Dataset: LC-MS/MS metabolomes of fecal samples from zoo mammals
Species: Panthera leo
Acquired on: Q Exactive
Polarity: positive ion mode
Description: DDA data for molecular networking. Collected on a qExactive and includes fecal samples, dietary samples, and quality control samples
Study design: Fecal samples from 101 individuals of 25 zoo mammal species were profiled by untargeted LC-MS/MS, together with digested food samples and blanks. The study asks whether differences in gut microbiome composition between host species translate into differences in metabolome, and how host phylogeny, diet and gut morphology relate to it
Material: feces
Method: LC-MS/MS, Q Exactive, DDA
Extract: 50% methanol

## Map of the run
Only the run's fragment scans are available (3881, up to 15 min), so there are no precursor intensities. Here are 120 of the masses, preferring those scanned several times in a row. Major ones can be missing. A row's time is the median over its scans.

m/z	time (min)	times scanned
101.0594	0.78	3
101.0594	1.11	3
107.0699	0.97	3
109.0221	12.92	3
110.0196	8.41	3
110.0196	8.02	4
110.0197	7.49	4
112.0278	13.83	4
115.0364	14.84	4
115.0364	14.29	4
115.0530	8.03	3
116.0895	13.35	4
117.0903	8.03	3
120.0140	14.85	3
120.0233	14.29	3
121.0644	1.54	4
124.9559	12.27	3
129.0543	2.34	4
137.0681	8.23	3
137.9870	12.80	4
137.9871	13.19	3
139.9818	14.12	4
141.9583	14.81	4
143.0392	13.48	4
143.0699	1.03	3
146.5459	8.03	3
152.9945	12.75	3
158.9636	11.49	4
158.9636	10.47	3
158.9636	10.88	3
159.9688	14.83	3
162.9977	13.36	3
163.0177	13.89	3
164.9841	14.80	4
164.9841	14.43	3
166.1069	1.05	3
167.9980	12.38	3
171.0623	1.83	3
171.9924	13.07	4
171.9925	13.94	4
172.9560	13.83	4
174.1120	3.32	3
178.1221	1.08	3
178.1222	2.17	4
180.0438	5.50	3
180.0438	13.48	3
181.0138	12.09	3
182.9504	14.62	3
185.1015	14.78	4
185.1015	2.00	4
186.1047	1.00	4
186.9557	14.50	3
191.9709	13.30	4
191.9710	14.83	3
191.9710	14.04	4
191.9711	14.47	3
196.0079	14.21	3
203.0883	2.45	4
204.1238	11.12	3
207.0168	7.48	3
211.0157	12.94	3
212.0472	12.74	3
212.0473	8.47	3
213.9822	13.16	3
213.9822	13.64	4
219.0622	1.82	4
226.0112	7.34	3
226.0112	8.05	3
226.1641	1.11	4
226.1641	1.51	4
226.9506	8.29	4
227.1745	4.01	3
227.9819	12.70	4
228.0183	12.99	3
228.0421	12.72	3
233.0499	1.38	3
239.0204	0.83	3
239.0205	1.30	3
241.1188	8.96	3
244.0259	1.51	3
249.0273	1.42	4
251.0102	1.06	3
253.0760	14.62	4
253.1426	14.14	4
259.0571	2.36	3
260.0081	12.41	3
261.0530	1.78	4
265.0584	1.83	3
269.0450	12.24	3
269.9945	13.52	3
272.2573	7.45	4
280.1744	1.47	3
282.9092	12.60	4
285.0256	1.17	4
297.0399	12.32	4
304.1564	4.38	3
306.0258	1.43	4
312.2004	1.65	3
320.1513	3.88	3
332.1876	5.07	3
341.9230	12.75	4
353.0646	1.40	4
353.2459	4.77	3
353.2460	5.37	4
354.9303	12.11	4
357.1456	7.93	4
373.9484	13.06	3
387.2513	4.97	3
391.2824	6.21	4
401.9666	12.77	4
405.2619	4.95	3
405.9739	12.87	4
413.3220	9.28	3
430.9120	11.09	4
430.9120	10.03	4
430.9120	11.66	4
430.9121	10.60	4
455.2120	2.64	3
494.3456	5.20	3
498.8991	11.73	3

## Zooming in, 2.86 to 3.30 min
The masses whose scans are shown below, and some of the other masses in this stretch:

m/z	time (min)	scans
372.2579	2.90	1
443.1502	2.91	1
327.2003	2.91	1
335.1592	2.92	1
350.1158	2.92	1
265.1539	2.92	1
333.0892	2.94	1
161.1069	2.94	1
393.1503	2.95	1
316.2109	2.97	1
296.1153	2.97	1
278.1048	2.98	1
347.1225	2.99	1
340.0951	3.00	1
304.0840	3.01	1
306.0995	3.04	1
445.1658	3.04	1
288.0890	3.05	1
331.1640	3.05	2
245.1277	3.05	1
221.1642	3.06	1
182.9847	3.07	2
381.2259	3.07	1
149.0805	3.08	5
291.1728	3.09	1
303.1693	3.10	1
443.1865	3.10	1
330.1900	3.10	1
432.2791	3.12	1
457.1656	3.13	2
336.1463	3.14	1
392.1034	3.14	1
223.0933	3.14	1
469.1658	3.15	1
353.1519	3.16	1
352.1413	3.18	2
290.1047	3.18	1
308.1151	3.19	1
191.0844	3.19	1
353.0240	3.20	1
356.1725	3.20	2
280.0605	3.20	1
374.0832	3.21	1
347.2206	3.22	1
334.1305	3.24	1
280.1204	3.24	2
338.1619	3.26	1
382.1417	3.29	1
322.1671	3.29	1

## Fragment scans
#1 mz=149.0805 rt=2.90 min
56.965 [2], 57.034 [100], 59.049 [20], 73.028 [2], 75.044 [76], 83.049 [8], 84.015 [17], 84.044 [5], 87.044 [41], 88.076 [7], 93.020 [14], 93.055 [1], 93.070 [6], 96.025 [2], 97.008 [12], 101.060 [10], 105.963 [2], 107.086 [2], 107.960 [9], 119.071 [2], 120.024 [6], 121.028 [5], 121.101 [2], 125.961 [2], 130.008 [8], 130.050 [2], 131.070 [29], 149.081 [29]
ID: Ion formula C6H13O4+; adduct and structure open.
Peaks:
149.081 = precursor
131.070 = C6H11O3+
101.060 = C5H9O2+
87.044 = C4H7O2+
83.049 = C5H7O+
75.044 = C3H7O2+
59.049 = C3H7O+
57.034 = C3H5O+

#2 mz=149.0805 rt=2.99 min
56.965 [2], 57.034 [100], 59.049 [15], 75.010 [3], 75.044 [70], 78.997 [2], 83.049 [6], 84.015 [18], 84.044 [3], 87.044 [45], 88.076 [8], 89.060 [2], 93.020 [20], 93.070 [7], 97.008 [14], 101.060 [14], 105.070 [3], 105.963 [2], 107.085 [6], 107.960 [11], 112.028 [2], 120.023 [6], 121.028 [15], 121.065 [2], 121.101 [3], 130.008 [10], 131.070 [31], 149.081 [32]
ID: Ion formula C6H13O4+; adduct and structure open.
Peaks:
149.081 = precursor
131.070 = C6H11O3+
101.060 = C5H9O2+
87.044 = C4H7O2+
83.049 = C5H7O+
75.044 = C3H7O2+
59.049 = C3H7O+
57.034 = C3H5O+

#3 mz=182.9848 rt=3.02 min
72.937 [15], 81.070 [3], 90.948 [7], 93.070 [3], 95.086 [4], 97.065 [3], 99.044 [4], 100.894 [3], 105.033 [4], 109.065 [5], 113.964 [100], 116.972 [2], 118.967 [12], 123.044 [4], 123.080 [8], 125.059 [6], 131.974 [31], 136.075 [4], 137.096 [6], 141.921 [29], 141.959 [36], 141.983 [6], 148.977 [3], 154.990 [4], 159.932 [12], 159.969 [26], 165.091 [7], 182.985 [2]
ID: Likely iron adduct ion: FeC5H7N2O2+.

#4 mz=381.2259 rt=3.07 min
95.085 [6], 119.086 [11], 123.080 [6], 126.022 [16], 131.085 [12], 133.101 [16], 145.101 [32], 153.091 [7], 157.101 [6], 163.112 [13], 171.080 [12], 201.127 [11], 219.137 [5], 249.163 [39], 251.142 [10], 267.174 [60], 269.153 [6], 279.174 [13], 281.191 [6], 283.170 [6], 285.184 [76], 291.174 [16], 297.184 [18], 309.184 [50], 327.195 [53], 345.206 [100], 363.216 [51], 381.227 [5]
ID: Ion C21H33O6+, likely [M+H]+ of C21H32O6; structure open. Likely class: Steroids and steroid derivatives.
Candidates for C21H32O6 [M+H]+, with the chance of each:
7% 4,5-dihydro-6beta-hydroxy-20beta-dihydro-prednisolone, CC12C=CC(=O)CC1C(O)CC1C2C(O)CC2(C)C1CCC2(O)C(O)CO
6% Marsdenin, CC(=O)C1CCC2(O)C3(O)CC=C4CC(O)CCC4(C)C3C(O)C(O)C12C
87% other
Peaks:
381.227 = precursor
363.216 = C21H31O5+
345.206 = C21H29O4+
327.195 = C21H27O3+
309.184 = C21H25O2+
297.184 = C20H25O2+
291.174 = C21H23O+
285.184 = C19H25O2+
283.170 = C19H23O2+
279.174 = C20H23O+
269.153 = C18H21O2+
267.174 = C19H23O+
251.142 = C18H19O+
249.163 = C19H21+
219.137 = C14H19O2+
201.127 = C14H17O+
171.080 = C12H11O+
163.112 = C11H15O+
157.101 = C12H13+
153.091 = C9H13O2+
145.101 = C11H13+
133.101 = C10H13+
131.085 = C10H11+
123.080 = C8H11O+
119.086 = C9H11+
95.085 = C7H11+

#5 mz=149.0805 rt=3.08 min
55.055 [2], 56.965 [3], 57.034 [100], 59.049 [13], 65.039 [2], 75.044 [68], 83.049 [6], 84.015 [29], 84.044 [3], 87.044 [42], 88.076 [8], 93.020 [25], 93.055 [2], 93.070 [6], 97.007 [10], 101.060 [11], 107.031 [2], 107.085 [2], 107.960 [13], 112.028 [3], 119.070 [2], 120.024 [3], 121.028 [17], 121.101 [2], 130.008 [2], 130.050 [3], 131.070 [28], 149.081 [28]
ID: Ion formula C6H13O4+; adduct and structure open.
Peaks:
149.081 = precursor
131.070 = C6H11O3+
101.060 = C5H9O2+
87.044 = C4H7O2+
83.049 = C5H7O+
75.044 = C3H7O2+
59.049 = C3H7O+
57.034 = C3H5O+

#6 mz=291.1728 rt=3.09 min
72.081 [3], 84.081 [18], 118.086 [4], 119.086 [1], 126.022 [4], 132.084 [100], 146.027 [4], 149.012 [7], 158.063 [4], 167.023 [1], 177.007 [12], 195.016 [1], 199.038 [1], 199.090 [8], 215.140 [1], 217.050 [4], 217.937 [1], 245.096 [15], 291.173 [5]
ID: Ion C13H27N2O3S+, likely [M+H]+ of C13H26N2O3S; structure open. Likely class: Carboxylic acids and derivatives.
Peaks:
291.173 = precursor
146.027 = C5H8NO2S+
132.084 = C6H14NS+
126.022 = C2H8NO3S+
118.086 = C5H12NO2+
84.081 = C5H10N+

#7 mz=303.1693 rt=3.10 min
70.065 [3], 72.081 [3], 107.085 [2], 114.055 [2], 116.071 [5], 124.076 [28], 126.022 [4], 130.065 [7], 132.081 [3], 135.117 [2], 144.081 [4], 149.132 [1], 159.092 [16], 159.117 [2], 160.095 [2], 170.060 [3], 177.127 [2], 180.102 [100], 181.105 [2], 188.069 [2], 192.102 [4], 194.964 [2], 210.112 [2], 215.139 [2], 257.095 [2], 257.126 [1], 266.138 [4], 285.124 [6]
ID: Ion formula probably C17H23N2O3+.
Peaks:
192.102 = C11H14NO2+
180.102 = C10H14NO2+
159.092 = C10H11N2+
144.081 = C10H10N+
130.065 = C9H8N+
124.076 = C7H10NO+
116.071 = C5H10NO2+

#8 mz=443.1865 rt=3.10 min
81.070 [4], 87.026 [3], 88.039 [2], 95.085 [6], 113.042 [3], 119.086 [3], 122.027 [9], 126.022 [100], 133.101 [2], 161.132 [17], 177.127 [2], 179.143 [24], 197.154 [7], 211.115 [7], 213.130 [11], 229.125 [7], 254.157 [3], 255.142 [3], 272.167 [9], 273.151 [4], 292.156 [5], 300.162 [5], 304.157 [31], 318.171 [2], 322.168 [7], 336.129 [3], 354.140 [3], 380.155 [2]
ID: Fragments with one fitting formula: 161.132 C12H17+, 95.085 C7H11+. Tentative formulas, best first: C17H35N2O7S2+, score 0.09.

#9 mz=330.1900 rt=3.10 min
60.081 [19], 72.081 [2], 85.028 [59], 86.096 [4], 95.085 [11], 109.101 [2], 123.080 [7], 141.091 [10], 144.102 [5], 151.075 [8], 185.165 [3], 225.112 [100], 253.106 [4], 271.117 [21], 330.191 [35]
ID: Fragments are those of a acylcarnitine. Mass fits CAR 9:2;O2, C16H27NO6, as [M+H]+.
Peaks:
330.191 = precursor
271.117 = C13H19O6+
253.106 = C13H17O5+
225.112 = C12H17O4+
151.075 = C9H11O2+
144.102 = C7H14NO2+
141.091 = C8H13O2+
123.080 = C8H11O+
95.085 = C7H11+
85.028 = C4H5O2+
60.081 = C3H10N+

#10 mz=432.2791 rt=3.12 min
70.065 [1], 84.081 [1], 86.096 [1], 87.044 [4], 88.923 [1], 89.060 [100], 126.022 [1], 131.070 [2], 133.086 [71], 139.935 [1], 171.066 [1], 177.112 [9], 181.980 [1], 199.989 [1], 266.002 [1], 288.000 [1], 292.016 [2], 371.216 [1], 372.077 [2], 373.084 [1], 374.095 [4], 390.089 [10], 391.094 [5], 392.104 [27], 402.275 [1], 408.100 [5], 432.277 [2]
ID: [M+NH4]+ of C18H38O10, probably Nonaethylene glycol, OCCOCCOCCOCCOCCOCCOCCOCCOCCO.
Candidates for C18H38O10 [M+NH4]+, with the chance of each:
84% Nonaethylene glycol, OCCOCCOCCOCCOCCOCCOCCOCCOCCO
16% other
Peaks:
432.277 = precursor
177.112 = C8H17O4+
133.086 = C6H13O3+
89.060 = C4H9O2+
87.044 = C4H7O2+

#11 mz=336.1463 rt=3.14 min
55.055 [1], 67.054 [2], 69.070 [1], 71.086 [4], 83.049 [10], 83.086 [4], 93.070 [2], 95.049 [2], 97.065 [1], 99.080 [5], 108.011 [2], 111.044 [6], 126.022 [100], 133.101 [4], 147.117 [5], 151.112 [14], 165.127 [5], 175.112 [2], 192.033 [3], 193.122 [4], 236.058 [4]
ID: Ion formula probably C14H26NO6S+.
Peaks:
165.127 = C11H17O+
151.112 = C10H15O+
147.117 = C11H15+
126.022 = C2H8NO3S+
111.044 = C6H7O2+
99.080 = C6H11O+
83.049 = C5H7O+
71.086 = C5H11+

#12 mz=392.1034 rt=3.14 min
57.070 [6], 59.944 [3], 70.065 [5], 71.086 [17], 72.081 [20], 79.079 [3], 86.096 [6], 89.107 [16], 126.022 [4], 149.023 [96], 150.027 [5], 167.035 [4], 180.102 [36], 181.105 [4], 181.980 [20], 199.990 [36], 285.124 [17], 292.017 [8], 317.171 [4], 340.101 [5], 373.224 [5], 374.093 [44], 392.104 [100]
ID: Fragments with one fitting formula: 89.107 C4H13N2+, 86.096 C5H12N+, 72.081 C4H10N+, 71.086 C5H11+, 70.065 C4H8N+, 57.070 C4H9+.

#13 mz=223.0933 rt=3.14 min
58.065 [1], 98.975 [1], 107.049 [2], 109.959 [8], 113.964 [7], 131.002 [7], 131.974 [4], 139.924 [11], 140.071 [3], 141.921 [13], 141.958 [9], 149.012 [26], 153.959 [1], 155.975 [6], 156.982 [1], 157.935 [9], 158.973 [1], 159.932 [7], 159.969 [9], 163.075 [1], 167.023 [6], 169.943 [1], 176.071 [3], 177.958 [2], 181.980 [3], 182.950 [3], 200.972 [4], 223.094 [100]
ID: Ion formula C10H16NaO4+; adduct and structure open. Another ion of the same compound would help confirm this.

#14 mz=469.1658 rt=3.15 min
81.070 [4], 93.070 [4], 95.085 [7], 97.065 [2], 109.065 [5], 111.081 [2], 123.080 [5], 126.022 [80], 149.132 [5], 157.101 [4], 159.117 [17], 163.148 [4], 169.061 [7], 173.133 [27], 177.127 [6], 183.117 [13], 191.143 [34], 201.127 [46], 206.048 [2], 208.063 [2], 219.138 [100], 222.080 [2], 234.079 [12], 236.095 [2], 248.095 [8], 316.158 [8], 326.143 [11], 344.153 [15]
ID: Fragments with one fitting formula: 173.133 C13H17+, 159.117 C12H15+, 95.085 C7H11+.

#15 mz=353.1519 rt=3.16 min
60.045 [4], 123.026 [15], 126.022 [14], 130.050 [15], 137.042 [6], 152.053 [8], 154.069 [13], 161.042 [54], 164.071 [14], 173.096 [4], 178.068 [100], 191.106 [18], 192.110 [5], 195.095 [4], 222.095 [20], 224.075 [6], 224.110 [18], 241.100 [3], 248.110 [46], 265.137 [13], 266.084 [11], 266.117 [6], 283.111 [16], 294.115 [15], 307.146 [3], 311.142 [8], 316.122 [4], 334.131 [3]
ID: Ion formula probably C17H25N2O4S+.
Candidates for C17H24N2O4S [M+H]+, with the chance of each:
39% COCC(=O)NC1C(c2cccs2)N(C(=O)C2CC2)CCC1(C)O
61% other
Peaks:
311.142 = C15H23N2O3S+
294.115 = C15H20NO3S+
283.111 = C13H19N2O3S+
266.117 = C17H16NO2+
266.084 = C13H16NO3S+
265.137 = C14H21N2OS+
248.110 = C14H18NOS+
224.110 = C12H18NOS+
222.095 = C12H16NOS+
191.106 = C12H15O2+
178.068 = C10H12NS+
164.071 = C9H10NO2+
161.042 = C10H9S+
154.069 = C8H12NS+
152.053 = C8H10NS+
137.042 = C8H9S+
130.050 = C5H8NO3+
126.022 = C2H8NO3S+
123.026 = C7H7S+
60.045 = C2H6NO+

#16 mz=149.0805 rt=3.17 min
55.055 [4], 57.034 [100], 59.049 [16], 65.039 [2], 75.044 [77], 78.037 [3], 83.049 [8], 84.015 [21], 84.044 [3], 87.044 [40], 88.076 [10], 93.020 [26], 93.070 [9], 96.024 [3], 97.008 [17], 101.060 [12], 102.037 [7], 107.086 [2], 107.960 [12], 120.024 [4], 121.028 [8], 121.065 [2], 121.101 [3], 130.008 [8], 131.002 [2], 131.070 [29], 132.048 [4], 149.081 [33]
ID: Ion formula C6H13O4+; adduct and structure open.
Peaks:
149.081 = precursor
131.070 = C6H11O3+
101.060 = C5H9O2+
87.044 = C4H7O2+
83.049 = C5H7O+
75.044 = C3H7O2+
59.049 = C3H7O+
57.034 = C3H5O+

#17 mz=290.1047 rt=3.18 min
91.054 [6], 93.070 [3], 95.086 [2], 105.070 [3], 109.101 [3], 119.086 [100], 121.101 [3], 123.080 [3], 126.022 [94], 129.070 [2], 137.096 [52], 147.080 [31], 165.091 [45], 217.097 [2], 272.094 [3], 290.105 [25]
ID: Ion formula C12H20NO5S+; adduct and structure open.
Peaks:
290.105 = precursor
165.091 = C10H13O2+
147.080 = C10H11O+
137.096 = C9H13O+
126.022 = C2H8NO3S+
119.086 = C9H11+
91.054 = C7H7+

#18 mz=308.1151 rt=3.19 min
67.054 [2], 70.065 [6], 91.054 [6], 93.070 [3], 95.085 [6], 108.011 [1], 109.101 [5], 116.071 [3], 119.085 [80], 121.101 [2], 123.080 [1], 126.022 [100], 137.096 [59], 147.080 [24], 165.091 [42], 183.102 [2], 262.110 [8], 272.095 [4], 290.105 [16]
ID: A weak lead: FA 10:2;O2 amide of taurine, C12H21NO6S, [M+H]+.
Peaks:
290.105 = C12H20NO5S+
262.110 = C11H20NO4S+
165.091 = C10H13O2+
147.080 = C10H11O+
137.096 = C9H13O+
126.022 = C2H8NO3S+
119.085 = C9H11+
109.101 = C8H13+
95.085 = C7H11+
91.054 = C7H7+
70.065 = C4H8N+

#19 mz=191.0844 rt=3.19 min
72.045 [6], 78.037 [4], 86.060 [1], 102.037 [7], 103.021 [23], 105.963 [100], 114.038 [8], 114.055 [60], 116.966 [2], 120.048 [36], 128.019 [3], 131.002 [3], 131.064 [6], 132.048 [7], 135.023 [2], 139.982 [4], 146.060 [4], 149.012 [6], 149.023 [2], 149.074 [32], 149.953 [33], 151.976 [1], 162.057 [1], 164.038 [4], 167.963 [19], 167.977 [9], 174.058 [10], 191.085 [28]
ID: Ion formula probably C7H15N2O2S+. The call may need more than this one scan.

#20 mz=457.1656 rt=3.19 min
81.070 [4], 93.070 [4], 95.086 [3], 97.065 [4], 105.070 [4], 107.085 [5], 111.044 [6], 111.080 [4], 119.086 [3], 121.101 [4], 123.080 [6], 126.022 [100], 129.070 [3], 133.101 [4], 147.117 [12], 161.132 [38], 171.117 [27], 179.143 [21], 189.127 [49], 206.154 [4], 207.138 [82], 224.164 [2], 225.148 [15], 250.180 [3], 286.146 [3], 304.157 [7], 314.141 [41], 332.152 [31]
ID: Fragments with one fitting formula: 171.117 C13H15+, 161.132 C12H17+, 147.117 C11H15+, 123.080 C8H11O+, 111.044 C6H7O2+. Tentative formulas, best first: C17H33N2O8S2+, score 0.10.

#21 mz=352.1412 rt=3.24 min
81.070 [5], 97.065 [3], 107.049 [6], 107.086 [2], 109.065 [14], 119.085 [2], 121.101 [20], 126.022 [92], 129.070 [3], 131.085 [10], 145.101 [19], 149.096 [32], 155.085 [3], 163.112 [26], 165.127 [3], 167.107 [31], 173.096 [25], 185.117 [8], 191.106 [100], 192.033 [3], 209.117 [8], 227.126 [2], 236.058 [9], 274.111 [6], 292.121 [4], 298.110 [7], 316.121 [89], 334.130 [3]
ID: Ion C14H26NO7S+, likely [M+H]+ of C14H25NO7S; structure open.
Peaks:
316.121 = C14H22NO5S+
298.110 = C14H20NO4S+
292.121 = C12H22NO5S+
274.111 = C12H20NO4S+
236.058 = C8H14NO5S+
209.117 = C12H17O3+
191.106 = C12H15O2+
185.117 = C10H17O3+
173.096 = C12H13O+
167.107 = C10H15O2+
163.112 = C11H15O+
149.096 = C10H13O+
145.101 = C11H13+
131.085 = C10H11+
126.022 = C2H8NO3S+
121.101 = C9H13+
109.065 = C7H9O+
107.049 = C7H7O+
81.070 = C6H9+

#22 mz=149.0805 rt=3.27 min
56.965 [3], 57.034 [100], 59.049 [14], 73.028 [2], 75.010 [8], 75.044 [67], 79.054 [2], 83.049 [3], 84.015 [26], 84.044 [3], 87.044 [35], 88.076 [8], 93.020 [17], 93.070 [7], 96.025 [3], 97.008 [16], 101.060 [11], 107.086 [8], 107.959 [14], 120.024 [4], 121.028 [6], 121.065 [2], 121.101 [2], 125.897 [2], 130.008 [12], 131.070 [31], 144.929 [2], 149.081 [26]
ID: Ion formula C6H13O4+; adduct and structure open.
Peaks:
149.081 = precursor
131.070 = C6H11O3+
101.060 = C5H9O2+
87.044 = C4H7O2+
75.044 = C3H7O2+
59.049 = C3H7O+
57.034 = C3H5O+

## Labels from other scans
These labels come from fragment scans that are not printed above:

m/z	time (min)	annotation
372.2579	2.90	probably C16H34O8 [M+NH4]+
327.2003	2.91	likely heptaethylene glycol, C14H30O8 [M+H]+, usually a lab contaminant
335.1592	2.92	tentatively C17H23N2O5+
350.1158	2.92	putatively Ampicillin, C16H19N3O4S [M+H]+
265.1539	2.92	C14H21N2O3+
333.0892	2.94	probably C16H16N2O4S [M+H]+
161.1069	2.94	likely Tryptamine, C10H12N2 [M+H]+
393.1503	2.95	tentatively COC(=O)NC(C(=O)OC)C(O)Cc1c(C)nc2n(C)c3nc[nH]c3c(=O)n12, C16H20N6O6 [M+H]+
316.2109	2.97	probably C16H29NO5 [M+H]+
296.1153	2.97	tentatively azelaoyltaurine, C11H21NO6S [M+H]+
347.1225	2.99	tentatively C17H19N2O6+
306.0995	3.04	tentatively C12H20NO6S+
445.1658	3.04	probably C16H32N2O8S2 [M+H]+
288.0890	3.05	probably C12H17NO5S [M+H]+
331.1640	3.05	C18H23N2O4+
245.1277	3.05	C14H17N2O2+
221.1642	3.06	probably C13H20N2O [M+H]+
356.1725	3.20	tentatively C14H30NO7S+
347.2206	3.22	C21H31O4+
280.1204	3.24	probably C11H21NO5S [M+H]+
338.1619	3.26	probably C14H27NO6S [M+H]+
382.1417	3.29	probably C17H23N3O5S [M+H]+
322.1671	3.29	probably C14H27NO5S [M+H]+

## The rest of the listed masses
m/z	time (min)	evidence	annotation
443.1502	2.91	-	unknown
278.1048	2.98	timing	probably [M+H-H2O]+ of the molecule that gives 296.1153 (tentatively azelaoyltaurine)
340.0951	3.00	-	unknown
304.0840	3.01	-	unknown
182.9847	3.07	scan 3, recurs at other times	probably an iron adduct ion (perhaps background, or a peak's tail)
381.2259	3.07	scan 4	probably C21H32O6 [M+H]+
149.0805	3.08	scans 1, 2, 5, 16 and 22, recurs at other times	C6H13O4+ (perhaps background, or a peak's tail)
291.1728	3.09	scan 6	probably C13H26N2O3S [M+H]+
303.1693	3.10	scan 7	tentatively C17H23N2O3+
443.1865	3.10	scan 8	unknown
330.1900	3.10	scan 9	CAR 9:2;O2, C16H27NO6 [M+H]+
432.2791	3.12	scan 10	likely Nonaethylene glycol, C18H38O10 [M+NH4]+, usually a lab contaminant
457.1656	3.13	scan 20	unknown
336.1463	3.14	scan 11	tentatively C14H26NO6S+
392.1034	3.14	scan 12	unknown
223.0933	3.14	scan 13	probably C10H16NaO4+
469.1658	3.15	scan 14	unknown
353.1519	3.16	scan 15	tentatively C17H25N2O4S+
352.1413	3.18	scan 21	probably C14H25NO7S [M+H]+
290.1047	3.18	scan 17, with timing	probably [M+H-H2O]+ of the molecule that gives 308.1151 (tentatively FA 10:2;O2 amide of taurine)
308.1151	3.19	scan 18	tentatively FA 10:2;O2 amide of taurine, C12H21NO6S [M+H]+
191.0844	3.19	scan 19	tentatively C7H15N2O2S+
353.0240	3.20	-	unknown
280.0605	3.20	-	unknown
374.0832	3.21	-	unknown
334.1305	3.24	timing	probably [M+H-H2O]+ of the molecule that gives 352.1413 (C14H25NO7S)

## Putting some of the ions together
- At 2.97 min, 2 masses probably come from one molecule, tentatively azelaoyltaurine (C11H21NO6S): 296.1153 [M+H]+ and 278.1048 [M+H-H2O]+.
- At 3.18 min, 2 masses probably come from one molecule, C14H25NO7S: 352.1413 [M+H]+ and 334.1305 [M+H-H2O]+.
- At 3.19 min, 2 masses probably come from one molecule, tentatively FA 10:2;O2 amide of taurine (C12H21NO6S): 308.1151 [M+H]+ and 290.1047 [M+H-H2O]+.